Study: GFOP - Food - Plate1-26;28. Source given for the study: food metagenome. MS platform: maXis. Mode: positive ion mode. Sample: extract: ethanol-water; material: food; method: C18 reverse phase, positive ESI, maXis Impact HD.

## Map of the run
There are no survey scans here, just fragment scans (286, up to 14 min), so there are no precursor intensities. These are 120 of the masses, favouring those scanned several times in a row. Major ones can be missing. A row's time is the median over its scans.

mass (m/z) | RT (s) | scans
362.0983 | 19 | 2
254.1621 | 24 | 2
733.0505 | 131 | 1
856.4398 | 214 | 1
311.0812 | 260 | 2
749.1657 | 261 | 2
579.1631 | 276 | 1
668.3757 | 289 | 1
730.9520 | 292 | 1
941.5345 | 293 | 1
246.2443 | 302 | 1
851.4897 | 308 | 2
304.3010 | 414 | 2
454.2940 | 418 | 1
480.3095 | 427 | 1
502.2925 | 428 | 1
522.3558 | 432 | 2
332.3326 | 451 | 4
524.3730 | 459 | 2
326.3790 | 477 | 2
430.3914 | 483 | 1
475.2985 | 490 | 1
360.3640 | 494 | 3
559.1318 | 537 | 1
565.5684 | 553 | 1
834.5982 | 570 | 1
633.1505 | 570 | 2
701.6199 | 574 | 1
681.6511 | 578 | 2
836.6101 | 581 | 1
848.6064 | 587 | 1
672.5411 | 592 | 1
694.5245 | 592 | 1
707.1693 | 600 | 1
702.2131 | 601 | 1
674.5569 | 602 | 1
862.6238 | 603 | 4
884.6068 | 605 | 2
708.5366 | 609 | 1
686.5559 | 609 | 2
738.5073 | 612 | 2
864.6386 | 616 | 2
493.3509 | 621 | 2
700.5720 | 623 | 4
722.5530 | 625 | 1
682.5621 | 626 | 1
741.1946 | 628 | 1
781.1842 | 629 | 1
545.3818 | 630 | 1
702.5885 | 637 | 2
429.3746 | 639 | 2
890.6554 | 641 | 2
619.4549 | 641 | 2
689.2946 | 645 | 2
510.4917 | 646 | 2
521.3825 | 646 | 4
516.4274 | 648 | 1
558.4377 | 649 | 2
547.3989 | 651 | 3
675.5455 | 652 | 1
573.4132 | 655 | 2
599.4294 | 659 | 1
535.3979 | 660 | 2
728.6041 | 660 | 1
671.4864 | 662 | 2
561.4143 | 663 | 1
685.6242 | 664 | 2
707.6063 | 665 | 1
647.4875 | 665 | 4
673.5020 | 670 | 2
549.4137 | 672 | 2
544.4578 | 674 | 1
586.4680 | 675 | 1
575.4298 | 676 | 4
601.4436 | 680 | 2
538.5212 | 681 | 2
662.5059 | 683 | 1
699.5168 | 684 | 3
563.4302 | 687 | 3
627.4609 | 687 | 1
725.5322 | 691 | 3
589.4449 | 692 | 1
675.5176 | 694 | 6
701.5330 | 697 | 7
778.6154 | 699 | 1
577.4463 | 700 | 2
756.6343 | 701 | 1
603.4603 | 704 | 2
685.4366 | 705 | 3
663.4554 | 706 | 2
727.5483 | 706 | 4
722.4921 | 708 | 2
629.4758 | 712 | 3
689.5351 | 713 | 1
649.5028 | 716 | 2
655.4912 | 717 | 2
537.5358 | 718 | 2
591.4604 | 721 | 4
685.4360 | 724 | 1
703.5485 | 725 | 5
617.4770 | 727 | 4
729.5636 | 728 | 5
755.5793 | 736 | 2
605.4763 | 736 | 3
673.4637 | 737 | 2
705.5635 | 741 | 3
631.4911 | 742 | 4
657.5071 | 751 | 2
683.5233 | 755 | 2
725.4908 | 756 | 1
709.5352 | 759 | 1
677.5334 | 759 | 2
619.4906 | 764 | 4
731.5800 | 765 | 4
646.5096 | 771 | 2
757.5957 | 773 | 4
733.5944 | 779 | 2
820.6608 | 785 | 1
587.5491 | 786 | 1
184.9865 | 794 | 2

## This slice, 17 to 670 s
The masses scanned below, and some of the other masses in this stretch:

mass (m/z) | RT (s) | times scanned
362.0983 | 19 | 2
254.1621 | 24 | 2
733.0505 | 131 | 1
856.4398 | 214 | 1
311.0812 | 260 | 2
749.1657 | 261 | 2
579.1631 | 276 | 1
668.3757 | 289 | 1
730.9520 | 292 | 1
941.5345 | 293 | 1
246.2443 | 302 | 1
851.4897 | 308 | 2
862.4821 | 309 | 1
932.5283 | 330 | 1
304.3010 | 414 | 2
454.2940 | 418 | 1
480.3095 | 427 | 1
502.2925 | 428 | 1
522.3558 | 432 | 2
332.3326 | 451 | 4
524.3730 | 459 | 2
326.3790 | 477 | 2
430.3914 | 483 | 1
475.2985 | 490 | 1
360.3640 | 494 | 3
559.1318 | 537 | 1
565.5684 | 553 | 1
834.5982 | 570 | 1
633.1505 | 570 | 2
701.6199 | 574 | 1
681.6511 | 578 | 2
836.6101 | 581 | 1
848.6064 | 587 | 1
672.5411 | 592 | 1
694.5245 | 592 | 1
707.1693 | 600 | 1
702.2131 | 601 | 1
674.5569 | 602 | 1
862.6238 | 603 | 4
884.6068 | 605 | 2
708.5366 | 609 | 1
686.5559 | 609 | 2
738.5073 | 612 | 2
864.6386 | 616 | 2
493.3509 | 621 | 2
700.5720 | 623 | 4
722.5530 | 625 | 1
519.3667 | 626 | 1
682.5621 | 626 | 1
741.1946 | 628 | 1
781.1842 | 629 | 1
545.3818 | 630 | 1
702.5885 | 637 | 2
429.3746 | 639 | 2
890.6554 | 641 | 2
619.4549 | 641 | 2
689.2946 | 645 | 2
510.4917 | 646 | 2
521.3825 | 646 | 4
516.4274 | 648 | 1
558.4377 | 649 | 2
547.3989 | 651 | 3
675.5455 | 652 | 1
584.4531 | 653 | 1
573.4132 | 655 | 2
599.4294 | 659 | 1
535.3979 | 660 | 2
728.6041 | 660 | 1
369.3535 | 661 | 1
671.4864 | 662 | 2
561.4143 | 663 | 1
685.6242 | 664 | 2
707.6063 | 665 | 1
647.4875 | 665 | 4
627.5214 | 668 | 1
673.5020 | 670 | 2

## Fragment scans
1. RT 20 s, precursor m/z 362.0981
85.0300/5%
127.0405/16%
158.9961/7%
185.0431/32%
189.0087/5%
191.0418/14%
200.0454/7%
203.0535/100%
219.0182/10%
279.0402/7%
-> Tentative composition C14H17N3NaO7+. This ion alone may not settle the call. Estimated probability 0.60.
Fragment ions: m/z 127.0405 C6H7O3+ | m/z 185.0431 C6H10NaO5+ | m/z 203.0535 C6H12NaO6+

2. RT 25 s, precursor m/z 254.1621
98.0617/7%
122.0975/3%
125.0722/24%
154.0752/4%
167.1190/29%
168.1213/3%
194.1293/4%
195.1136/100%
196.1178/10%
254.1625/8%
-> Tentatively Verpacamide A, NC(N)=NCCCC1NC(=O)C2CCCN2C1=O or a related isomer (C11H19N5O2, [M+H]+). Estimated probability 0.68. Likely class: Carboxylic acids and derivatives.
Fragment ions: m/z 125.0722 C6H9N2O+ | m/z 167.1190 C9H15N2O+ loss of C2H5N3O | m/z 195.1136 C10H15N2O2+ loss of CH5N3 | m/z 254.1625 C11H20N5O2+ precursor

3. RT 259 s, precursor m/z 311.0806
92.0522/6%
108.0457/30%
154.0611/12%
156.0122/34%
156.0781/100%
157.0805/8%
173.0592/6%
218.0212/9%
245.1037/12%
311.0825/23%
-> [M+H]+ of C12H14N4O4S, probably Sulfadimethoxine, COc1cc(NS(=O)(=O)c2ccc(N)cc2)nc(OC)n1. Estimated probability 0.79. Likely class: Benzene and substituted derivatives.
Fragment ions: m/z 108.0457 C6H6NO+ | m/z 154.0611 C6H8N3O2+ (*Nc1cc(OC)nc(OC)n1) | m/z 156.0122 C6H6NO2S+ (*S(=O)(=O)c1ccc(N)cc1) | m/z 156.0781 C6H10N3O2+ (*Nc1cc(OC)nc(OC)n1) | m/z 245.1037 C12H13N4O2+ loss of H2O2S | m/z 311.0825 C12H15N4O4S+ precursor
Structure candidates for C12H14N4O4S [M+H]+, most likely first: Sulfadimethoxine, COc1cc(NS(=O)(=O)c2ccc(N)cc2)nc(OC)n1 0.79 | sulphamoprine, COc1cc(OC)nc(NS(=O)(=O)c2ccc(N)cc2)n1 0.09 | Sulfadoxine, COc1ncnc(NS(=O)(=O)c2ccc(N)cc2)c1OC 0.05 | other 0.07

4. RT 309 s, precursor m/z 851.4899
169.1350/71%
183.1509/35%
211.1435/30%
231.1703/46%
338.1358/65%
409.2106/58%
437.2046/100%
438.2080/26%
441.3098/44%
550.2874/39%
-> Fragments with one fitting formula: 169.1350 C9H17N2O+.

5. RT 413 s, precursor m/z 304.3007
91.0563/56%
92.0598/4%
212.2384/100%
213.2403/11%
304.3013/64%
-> [M]+ of C21H38N; probably Benzododecinium, CCCCCCCCCCCC[N+](C)(C)Cc1ccccc1 or a near isomer. Estimated probability 0.90. Likely class: Benzene and substituted derivatives. A better scan would help confirm this.
Fragment ions: m/z 212.2384 C14H30N+ loss of C7H8 | m/z 304.3013 C21H38N+ precursor

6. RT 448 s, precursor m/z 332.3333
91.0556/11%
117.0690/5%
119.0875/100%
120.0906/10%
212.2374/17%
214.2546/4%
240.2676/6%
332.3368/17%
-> Tentative composition C23H42N+. A better scan would help confirm this. Some main peaks are unassigned, so the spectrum may be mixed.

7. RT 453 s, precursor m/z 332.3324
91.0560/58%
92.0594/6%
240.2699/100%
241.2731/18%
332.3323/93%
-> Tentatively dodecyl-[(4-ethylphenyl)methyl]-dimethylazanium, CCCCCCCCCCCC[N+](C)(C)Cc1ccc(CC)cc1 or a related isomer (C23H42N, [M]+). A better scan would help confirm this. Estimated probability 0.54.
Fragment ions: m/z 240.2699 C16H34N+ loss of C7H8 | m/z 332.3323 C23H42N+ precursor

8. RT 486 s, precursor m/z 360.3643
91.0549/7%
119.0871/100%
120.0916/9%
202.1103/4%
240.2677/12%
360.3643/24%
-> Tentatively (4-ethylphenyl)methyl-dimethyl-tetradecylazanium, CCCCCCCCCCCCCC[N+](C)(C)Cc1ccc(CC)cc1 or a related isomer (C25H46N, [M]+). Estimated probability 0.62. Likely class: Benzene and substituted derivatives.
Fragment ions: m/z 91.0549 C7H7+ | m/z 119.0871 C9H11+ | m/z 360.3643 C25H46N+ precursor

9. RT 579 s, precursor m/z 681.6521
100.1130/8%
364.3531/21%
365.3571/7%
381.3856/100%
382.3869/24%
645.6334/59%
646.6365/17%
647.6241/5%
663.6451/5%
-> Tentatively CCCCCCC(O)CCCCCCCCCCC(=O)NCCCCCCNC(=O)CCCCCCCCCCC(O)CCCCCC or a related isomer (C42H84N2O4, [M+H]+). Estimated probability 0.51.
Fragment ions: m/z 100.1130 C6H14N+ | m/z 381.3856 C24H49N2O+ | m/z 645.6334 C42H81N2O2+ loss of 2 H2O | m/z 663.6451 C42H83N2O3+ loss of H2O

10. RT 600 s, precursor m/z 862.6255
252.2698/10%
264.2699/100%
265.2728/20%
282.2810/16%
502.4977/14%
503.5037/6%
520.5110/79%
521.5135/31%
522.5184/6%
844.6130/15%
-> Likely formula C46H87NO13 ([M+H]+, ion C46H88NO13+). Estimated probability 0.83. Likely class: Sphingolipids. A better scan would help confirm this.
Fragment ions: m/z 252.2698 C17H34N+ | m/z 264.2699 C18H34N+ | m/z 282.2810 C18H36NO+ | m/z 520.5110 C34H66NO2+

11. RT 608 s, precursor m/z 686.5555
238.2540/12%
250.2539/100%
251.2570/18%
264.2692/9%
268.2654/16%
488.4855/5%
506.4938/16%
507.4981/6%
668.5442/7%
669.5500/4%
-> Tentatively the lipid HexCer 33:1;O2 (C39H75NO8, [M+H]+). Estimated probability 0.56.
Fragment ions: m/z 238.2540 C16H32N+ | m/z 250.2539 C17H32N+ | m/z 264.2692 C18H34N+ | m/z 268.2654 C17H34NO+ | m/z 488.4855 C33H62NO+ | m/z 506.4938 C33H64NO2+

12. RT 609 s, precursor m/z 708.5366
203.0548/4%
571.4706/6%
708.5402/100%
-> Appears at about the same time as scan 11, and together they fit one molecule, C39H75NO8, as [M+H]+ there and [M+Na]+ here. Tentatively the lipid HexCer 33:1;O2 (C39H75NO8, [M+Na]+). This ion alone may not settle the call. Estimated probability 0.51.
Fragment ions: m/z 203.0548 C6H12NaO6+ | m/z 571.4706 C35H64NaO4+ | m/z 708.5402 C39H75NNaO8+ precursor

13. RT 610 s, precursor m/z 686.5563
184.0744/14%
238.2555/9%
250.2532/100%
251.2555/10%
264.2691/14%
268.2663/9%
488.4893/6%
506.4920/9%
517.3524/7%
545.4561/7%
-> Tentatively the lipid HexCer 33:1;O2 (C39H75NO8, [M+H]+). Estimated probability 0.55.
Fragment ions: m/z 238.2555 C16H32N+ | m/z 250.2532 C17H32N+ | m/z 264.2691 C18H34N+ | m/z 268.2663 C17H34NO+

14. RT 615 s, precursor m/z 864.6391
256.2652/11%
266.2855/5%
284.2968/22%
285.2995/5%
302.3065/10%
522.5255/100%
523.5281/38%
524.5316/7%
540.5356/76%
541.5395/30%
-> Tentatively the lipid Hex2Cer 34:0;O2 (C46H89NO13, [M+H]+). Estimated probability 0.63.
Fragment ions: m/z 256.2652 C16H34NO+ | m/z 266.2855 C18H36N+ | m/z 284.2968 C18H38NO+ | m/z 302.3065 C18H40NO2+ | m/z 522.5255 C34H68NO2+ | m/z 540.5356 C34H70NO3+

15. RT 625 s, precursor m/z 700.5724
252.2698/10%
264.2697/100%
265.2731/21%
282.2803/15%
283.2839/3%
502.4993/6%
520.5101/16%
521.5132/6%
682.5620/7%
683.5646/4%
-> Lipid: HexCer 18:1;O2/16:0 (C40H77NO8, [M+H]+).
Fragment ions: m/z 252.2698 C17H34N+ | m/z 264.2697 C18H34N+ | m/z 282.2803 C18H36NO+ | m/z 502.4993 C34H64NO+ | m/z 520.5101 C34H66NO2+ | m/z 682.5620 C40H76NO7+ loss of H2O

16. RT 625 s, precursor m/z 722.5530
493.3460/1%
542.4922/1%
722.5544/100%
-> Elutes with scan 15, and together they fit one molecule, C40H77NO8, as [M+H]+ there and [M+Na]+ here. Tentatively the lipid HexCer 34:1;O2 (C40H77NO8, [M+Na]+). This ion alone may not settle the call. Estimated probability 0.57.
Fragment ions: m/z 542.4922 C34H65NNaO2+ | m/z 722.5544 C40H77NNaO8+ precursor

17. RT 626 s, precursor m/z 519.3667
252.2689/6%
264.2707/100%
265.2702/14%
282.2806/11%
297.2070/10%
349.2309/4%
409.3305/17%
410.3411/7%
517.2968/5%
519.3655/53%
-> Tentative composition C29H52NaO6+. A better scan would help confirm this. Some main peaks are unassigned, so the spectrum may be mixed.

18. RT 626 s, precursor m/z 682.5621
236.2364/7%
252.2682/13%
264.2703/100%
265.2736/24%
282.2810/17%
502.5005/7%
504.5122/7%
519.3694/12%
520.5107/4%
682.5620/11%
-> Elutes with scan 15, and together they fit one molecule, C40H77NO8, as [M+H]+ there and [M+H-H2O]+ here. Tentatively the lipid HexCer 34:1;O2 (C40H77NO8, [M+H-H2O]+). This ion alone may not settle the call. Estimated probability 0.52.
Fragment ions: m/z 264.2703 C18H34N+ | m/z 282.2810 C18H36NO+ | m/z 502.5005 C34H64NO+ | m/z 520.5107 C34H66NO2+ | m/z 682.5620 C40H76NO7+ precursor

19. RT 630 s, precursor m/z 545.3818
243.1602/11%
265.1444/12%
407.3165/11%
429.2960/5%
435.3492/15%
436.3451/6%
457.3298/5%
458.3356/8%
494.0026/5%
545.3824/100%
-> Tentative composition C31H54NaO6+.
Fragment ions: m/z 243.1602 C13H23O4+ | m/z 265.1444 C15H21O4+ | m/z 457.3298 C27H46NaO4+ loss of C4H8O2 | m/z 545.3824 C31H54NaO6+ precursor

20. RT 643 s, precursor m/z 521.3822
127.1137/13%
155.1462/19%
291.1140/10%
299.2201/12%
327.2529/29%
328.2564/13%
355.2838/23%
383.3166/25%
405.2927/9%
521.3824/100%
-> Tentative composition C29H54NaO6+.
Fragment ions: m/z 299.2201 C15H32NaO4+ | m/z 327.2529 C17H36NaO4+ | m/z 355.2838 C19H40NaO4+ | m/z 521.3824 C29H54NaO6+ precursor

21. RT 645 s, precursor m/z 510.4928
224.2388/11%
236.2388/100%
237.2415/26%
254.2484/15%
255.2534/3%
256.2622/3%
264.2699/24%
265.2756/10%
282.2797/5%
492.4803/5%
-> Tentatively the lipid Cer 32:1;O2 (C32H63NO3, [M+H]+). Estimated probability 0.61.
Fragment ions: m/z 224.2388 C15H30N+ | m/z 236.2388 C16H30N+ | m/z 254.2484 C16H32NO+ | m/z 264.2699 C18H34N+ | m/z 282.2797 C18H36NO+ | m/z 492.4803 C32H62NO2+ loss of H2O

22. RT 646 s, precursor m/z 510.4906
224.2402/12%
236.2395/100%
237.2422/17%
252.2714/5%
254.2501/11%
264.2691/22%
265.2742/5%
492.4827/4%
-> Likely the lipid Cer 32:1;O2 (C32H63NO3, [M+H]+). Estimated probability 0.84.
Fragment ions: m/z 236.2395 C16H30N+ | m/z 252.2714 C17H34N+ | m/z 254.2501 C16H32NO+ | m/z 264.2691 C18H34N+

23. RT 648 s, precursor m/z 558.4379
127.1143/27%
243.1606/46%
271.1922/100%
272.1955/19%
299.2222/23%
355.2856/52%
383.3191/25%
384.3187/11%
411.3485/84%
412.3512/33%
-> Tentative composition C31H60NO7+.
Fragment ions: m/z 243.1606 C13H23O4+ | m/z 271.1922 C15H27O4+ | m/z 299.2222 C17H31O4+ | m/z 355.2856 C21H39O4+ | m/z 383.3191 C23H43O4+ | m/z 411.3485 C25H47O4+

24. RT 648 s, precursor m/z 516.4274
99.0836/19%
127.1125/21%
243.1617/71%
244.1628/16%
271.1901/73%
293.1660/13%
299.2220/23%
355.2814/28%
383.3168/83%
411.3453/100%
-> Ion formula C29H58NO6+; adduct and structure open.

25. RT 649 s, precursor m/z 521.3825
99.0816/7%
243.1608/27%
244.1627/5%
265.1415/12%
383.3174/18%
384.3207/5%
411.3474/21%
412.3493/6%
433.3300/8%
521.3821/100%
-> Tentative composition C29H54NaO6+.
Fragment ions: m/z 99.0816 C6H11O+ | m/z 243.1608 C13H23O4+ | m/z 265.1415 C13H22NaO4+ | m/z 433.3300 C25H46NaO4+ loss of C4H8O2 | m/z 521.3821 C29H54NaO6+ precursor

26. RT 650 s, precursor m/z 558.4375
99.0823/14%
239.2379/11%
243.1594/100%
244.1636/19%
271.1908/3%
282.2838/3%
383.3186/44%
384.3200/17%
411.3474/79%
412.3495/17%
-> Tentative composition C31H60NO7+.
Fragment ions: m/z 239.2379 C16H31O+ | m/z 243.1594 C13H23O4+ | m/z 383.3186 C23H43O4+ | m/z 411.3474 C25H47O4+

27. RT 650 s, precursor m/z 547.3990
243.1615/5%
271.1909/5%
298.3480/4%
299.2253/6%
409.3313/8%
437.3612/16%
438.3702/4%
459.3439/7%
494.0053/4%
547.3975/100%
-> Tentative composition C31H56NaO6+.
Fragment ions: m/z 243.1615 C13H23O4+ | m/z 409.3313 C23H46NaO4+ | m/z 437.3612 C25H50NaO4+ | m/z 547.3975 C31H56NaO6+ precursor

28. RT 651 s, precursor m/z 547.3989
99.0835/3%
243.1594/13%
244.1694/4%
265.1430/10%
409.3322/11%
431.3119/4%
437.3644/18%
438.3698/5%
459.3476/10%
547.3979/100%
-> Tentative composition C31H56NaO6+.
Fragment ions: m/z 265.1430 C13H22NaO4+ | m/z 547.3979 C31H56NaO6+ precursor

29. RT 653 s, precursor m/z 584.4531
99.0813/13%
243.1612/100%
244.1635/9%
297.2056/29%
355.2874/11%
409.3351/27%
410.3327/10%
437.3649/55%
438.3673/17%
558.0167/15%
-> Fragments with one fitting formula: 99.0813 C6H11O+.

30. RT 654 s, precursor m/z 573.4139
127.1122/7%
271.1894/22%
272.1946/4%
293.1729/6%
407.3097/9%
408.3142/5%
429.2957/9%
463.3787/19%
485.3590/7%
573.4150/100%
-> Tentative composition C33H58NaO6+.
Fragment ions: m/z 127.1122 C8H15O+ | m/z 271.1894 C13H28NaO4+ | m/z 293.1729 C15H26NaO4+ | m/z 573.4150 C33H58NaO6+ precursor

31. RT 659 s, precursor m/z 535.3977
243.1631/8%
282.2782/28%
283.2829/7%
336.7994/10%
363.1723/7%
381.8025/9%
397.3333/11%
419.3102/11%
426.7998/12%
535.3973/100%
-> Ion formula C30H56NaO6+; adduct and structure open. A better scan would help confirm this.

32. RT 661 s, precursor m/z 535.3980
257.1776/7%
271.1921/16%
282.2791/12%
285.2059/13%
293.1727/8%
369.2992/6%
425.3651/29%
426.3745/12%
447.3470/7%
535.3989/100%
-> Tentative composition C30H56NaO6+. Estimated probability 0.54.
Fragment ions: m/z 257.1776 C14H25O4+ | m/z 271.1921 C15H27O4+ | m/z 285.2059 C14H30NaO4+ | m/z 293.1727 C15H26NaO4+ | m/z 369.2992 C20H42NaO4+ | m/z 535.3989 C30H56NaO6+ precursor

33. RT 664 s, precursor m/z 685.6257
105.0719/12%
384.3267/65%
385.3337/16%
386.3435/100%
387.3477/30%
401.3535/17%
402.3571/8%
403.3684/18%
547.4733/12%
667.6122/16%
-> Tentative composition C44H81N2O3+. Estimated probability 0.59.
Fragment ions: m/z 384.3267 C26H42NO+ | m/z 386.3435 C26H44NO+ | m/z 401.3535 C26H45N2O+ | m/z 403.3684 C26H47N2O+
Structure candidates for C44H80N2O3 [M+H]+, most likely first: CCCCCCCCCCCCCCCCCC(=O)NCc1cccc(CNC(=O)CCCCCCCCCCC(O)CCCCCC)c1 0.26 | other 0.74

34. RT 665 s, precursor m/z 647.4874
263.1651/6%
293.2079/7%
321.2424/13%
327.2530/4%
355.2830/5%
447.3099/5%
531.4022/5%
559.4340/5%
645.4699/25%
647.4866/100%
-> Tentative composition C37H68NaO7+. A better scan would help confirm this. Estimated probability 0.75.
Fragment ions: m/z 263.1651 C16H23O3+ | m/z 321.2424 C18H34NaO3+ | m/z 327.2530 C17H36NaO4+ | m/z 355.2830 C19H40NaO4+ | m/z 447.3099 C25H44NaO5+ | m/z 531.4022 C31H56NaO5+ | m/z 559.4340 C33H60NaO5+ loss of C4H8O2 | m/z 647.4866 C37H68NaO7+ precursor

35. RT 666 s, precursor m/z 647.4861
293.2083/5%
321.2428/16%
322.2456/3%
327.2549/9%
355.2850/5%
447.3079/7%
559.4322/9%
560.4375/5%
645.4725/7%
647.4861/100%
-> Tentative composition C37H68NaO7+. A better scan would help confirm this. Estimated probability 0.75.
Fragment ions: m/z 327.2549 C19H35O4+ | m/z 647.4861 C37H68NaO7+ precursor

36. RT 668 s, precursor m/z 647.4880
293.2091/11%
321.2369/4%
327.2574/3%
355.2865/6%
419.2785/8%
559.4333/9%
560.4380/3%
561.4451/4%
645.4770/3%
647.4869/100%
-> Tentative composition C37H68NaO7+.

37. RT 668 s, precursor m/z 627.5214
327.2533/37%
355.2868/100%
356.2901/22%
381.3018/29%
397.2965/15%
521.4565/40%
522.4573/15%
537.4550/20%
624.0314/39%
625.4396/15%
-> Tentative composition C37H71O7+.
Fragment ions: m/z 327.2533 C19H35O4+ | m/z 355.2868 C21H39O4+ | m/z 381.3018 C23H41O4+ | m/z 397.2965 C23H41O5+ | m/z 537.4550 C33H61O5+ loss of C4H10O2

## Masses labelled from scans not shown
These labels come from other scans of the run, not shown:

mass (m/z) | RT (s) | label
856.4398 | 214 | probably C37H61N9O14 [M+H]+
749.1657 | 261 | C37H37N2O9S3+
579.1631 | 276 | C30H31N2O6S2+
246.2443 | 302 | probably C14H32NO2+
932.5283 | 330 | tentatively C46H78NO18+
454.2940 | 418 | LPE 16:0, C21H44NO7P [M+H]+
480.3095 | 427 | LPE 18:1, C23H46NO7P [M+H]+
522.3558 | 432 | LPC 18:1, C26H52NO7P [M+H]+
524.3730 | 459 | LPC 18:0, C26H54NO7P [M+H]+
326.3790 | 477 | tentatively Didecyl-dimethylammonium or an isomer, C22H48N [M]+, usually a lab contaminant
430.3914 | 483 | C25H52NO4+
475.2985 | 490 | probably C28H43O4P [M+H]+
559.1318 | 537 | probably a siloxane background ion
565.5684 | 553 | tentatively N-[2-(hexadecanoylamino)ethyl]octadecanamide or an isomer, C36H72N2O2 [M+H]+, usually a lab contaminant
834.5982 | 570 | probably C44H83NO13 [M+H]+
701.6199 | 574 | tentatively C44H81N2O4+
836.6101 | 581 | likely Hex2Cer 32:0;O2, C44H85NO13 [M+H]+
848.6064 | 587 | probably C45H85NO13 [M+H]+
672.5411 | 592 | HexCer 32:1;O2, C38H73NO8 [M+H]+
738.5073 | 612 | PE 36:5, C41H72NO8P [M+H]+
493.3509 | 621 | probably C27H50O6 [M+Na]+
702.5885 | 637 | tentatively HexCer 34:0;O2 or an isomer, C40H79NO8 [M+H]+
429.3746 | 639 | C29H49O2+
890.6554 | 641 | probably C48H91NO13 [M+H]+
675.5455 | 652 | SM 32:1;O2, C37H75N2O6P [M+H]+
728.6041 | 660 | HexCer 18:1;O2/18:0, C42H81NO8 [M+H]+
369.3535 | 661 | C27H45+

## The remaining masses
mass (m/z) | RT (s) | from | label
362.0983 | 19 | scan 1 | tentatively C14H17N3NaO7+
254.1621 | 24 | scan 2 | tentatively Verpacamide A or an isomer, C11H19N5O2 [M+H]+
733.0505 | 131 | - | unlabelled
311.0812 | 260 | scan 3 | likely Sulfadimethoxine, C12H14N4O4S [M+H]+, often an added standard
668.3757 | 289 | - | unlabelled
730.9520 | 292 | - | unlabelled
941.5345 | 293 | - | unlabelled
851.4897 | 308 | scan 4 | unlabelled
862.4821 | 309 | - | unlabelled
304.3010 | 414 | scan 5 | likely Benzododecinium or an isomer, C21H38N [M]+, usually a lab contaminant
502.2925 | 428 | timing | probably [M+Na]+ of the molecule that gives 480.3095 (LPE 18:1)
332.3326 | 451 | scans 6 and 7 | tentatively dodecyl-[(4-ethylphenyl)methyl]-dimethylazanium or an isomer, C23H42N [M]+, usually a lab contaminant
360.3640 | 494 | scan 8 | tentatively (4-ethylphenyl)methyl-dimethyl-tetradecylazanium or an isomer, C25H46N [M]+, usually a lab contaminant
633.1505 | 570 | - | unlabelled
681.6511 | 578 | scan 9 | tentatively CCCCCCC(O)CCCCCCCCCCC(=O)NCCCCCCNC(=O)CCCCCCCCCCC(O)CCCCCC or an isomer, C42H84N2O4 [M+H]+, usually a lab contaminant
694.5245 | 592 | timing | probably [M+Na]+ of the molecule that gives 672.5411 (HexCer 32:1;O2)
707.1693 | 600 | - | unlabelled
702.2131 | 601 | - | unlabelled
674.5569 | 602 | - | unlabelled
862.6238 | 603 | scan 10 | probably C46H87NO13 [M+H]+
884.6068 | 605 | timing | probably [M+Na]+ of the molecule that gives 862.6238 (C46H87NO13)
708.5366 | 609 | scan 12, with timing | probably [M+Na]+ of the molecule that gives 686.5559 (tentatively HexCer 33:1;O2)
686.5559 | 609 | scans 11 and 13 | tentatively HexCer 33:1;O2, C39H75NO8 [M+H]+
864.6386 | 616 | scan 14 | tentatively Hex2Cer 34:0;O2, C46H89NO13 [M+H]+
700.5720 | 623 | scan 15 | HexCer 18:1;O2/16:0, C40H77NO8 [M+H]+
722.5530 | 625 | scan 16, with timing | probably [M+Na]+ of the molecule that gives 700.5720 (HexCer 18:1;O2/16:0)
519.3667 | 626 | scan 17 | tentatively C29H52NaO6+ (the spectrum may be mixed)
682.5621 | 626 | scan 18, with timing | probably [M+H-H2O]+ of the molecule that gives 700.5720 (HexCer 18:1;O2/16:0)
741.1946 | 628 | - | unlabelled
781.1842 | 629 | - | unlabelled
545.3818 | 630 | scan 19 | tentatively C31H54NaO6+
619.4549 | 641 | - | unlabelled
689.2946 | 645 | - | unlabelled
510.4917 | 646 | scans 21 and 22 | likely Cer 32:1;O2, C32H63NO3 [M+H]+
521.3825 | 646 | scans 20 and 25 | tentatively C29H54NaO6+
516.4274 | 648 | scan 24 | probably C29H58NO6+
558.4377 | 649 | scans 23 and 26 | tentatively C31H60NO7+
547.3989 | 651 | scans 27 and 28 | tentatively C31H56NaO6+
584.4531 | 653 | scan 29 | unlabelled
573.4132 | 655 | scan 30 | tentatively C33H58NaO6+
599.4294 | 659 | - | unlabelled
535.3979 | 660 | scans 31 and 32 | probably C30H56NaO6+
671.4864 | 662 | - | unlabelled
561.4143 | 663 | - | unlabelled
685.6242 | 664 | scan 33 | tentatively C44H81N2O3+
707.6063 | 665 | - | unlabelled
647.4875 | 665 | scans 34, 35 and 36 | tentatively C37H68NaO7+
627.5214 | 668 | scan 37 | tentatively C37H71O7+
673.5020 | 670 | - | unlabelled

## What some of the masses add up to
- At 427 s, 2 masses probably come from one molecule, LPE 18:1 (C23H46NO7P): 480.3095 [M+H]+ and 502.2925 [M+Na]+.
- At 592 s, 2 masses probably come from one molecule, HexCer 32:1;O2 (C38H73NO8): 672.5411 [M+H]+ and 694.5245 [M+Na]+.
- At 603 s, 2 masses probably come from one molecule, C46H87NO13: 862.6238 [M+H]+ and 884.6068 [M+Na]+.
- At 609 s, 2 masses probably come from one molecule, tentatively HexCer 33:1;O2 (C39H75NO8): 686.5559 [M+H]+ and 708.5366 [M+Na]+.
- At 623 s, 3 masses probably come from one molecule, HexCer 18:1;O2/16:0 (C40H77NO8): 700.5720 [M+H]+, 722.5530 [M+Na]+ and 682.5621 [M+H-H2O]+.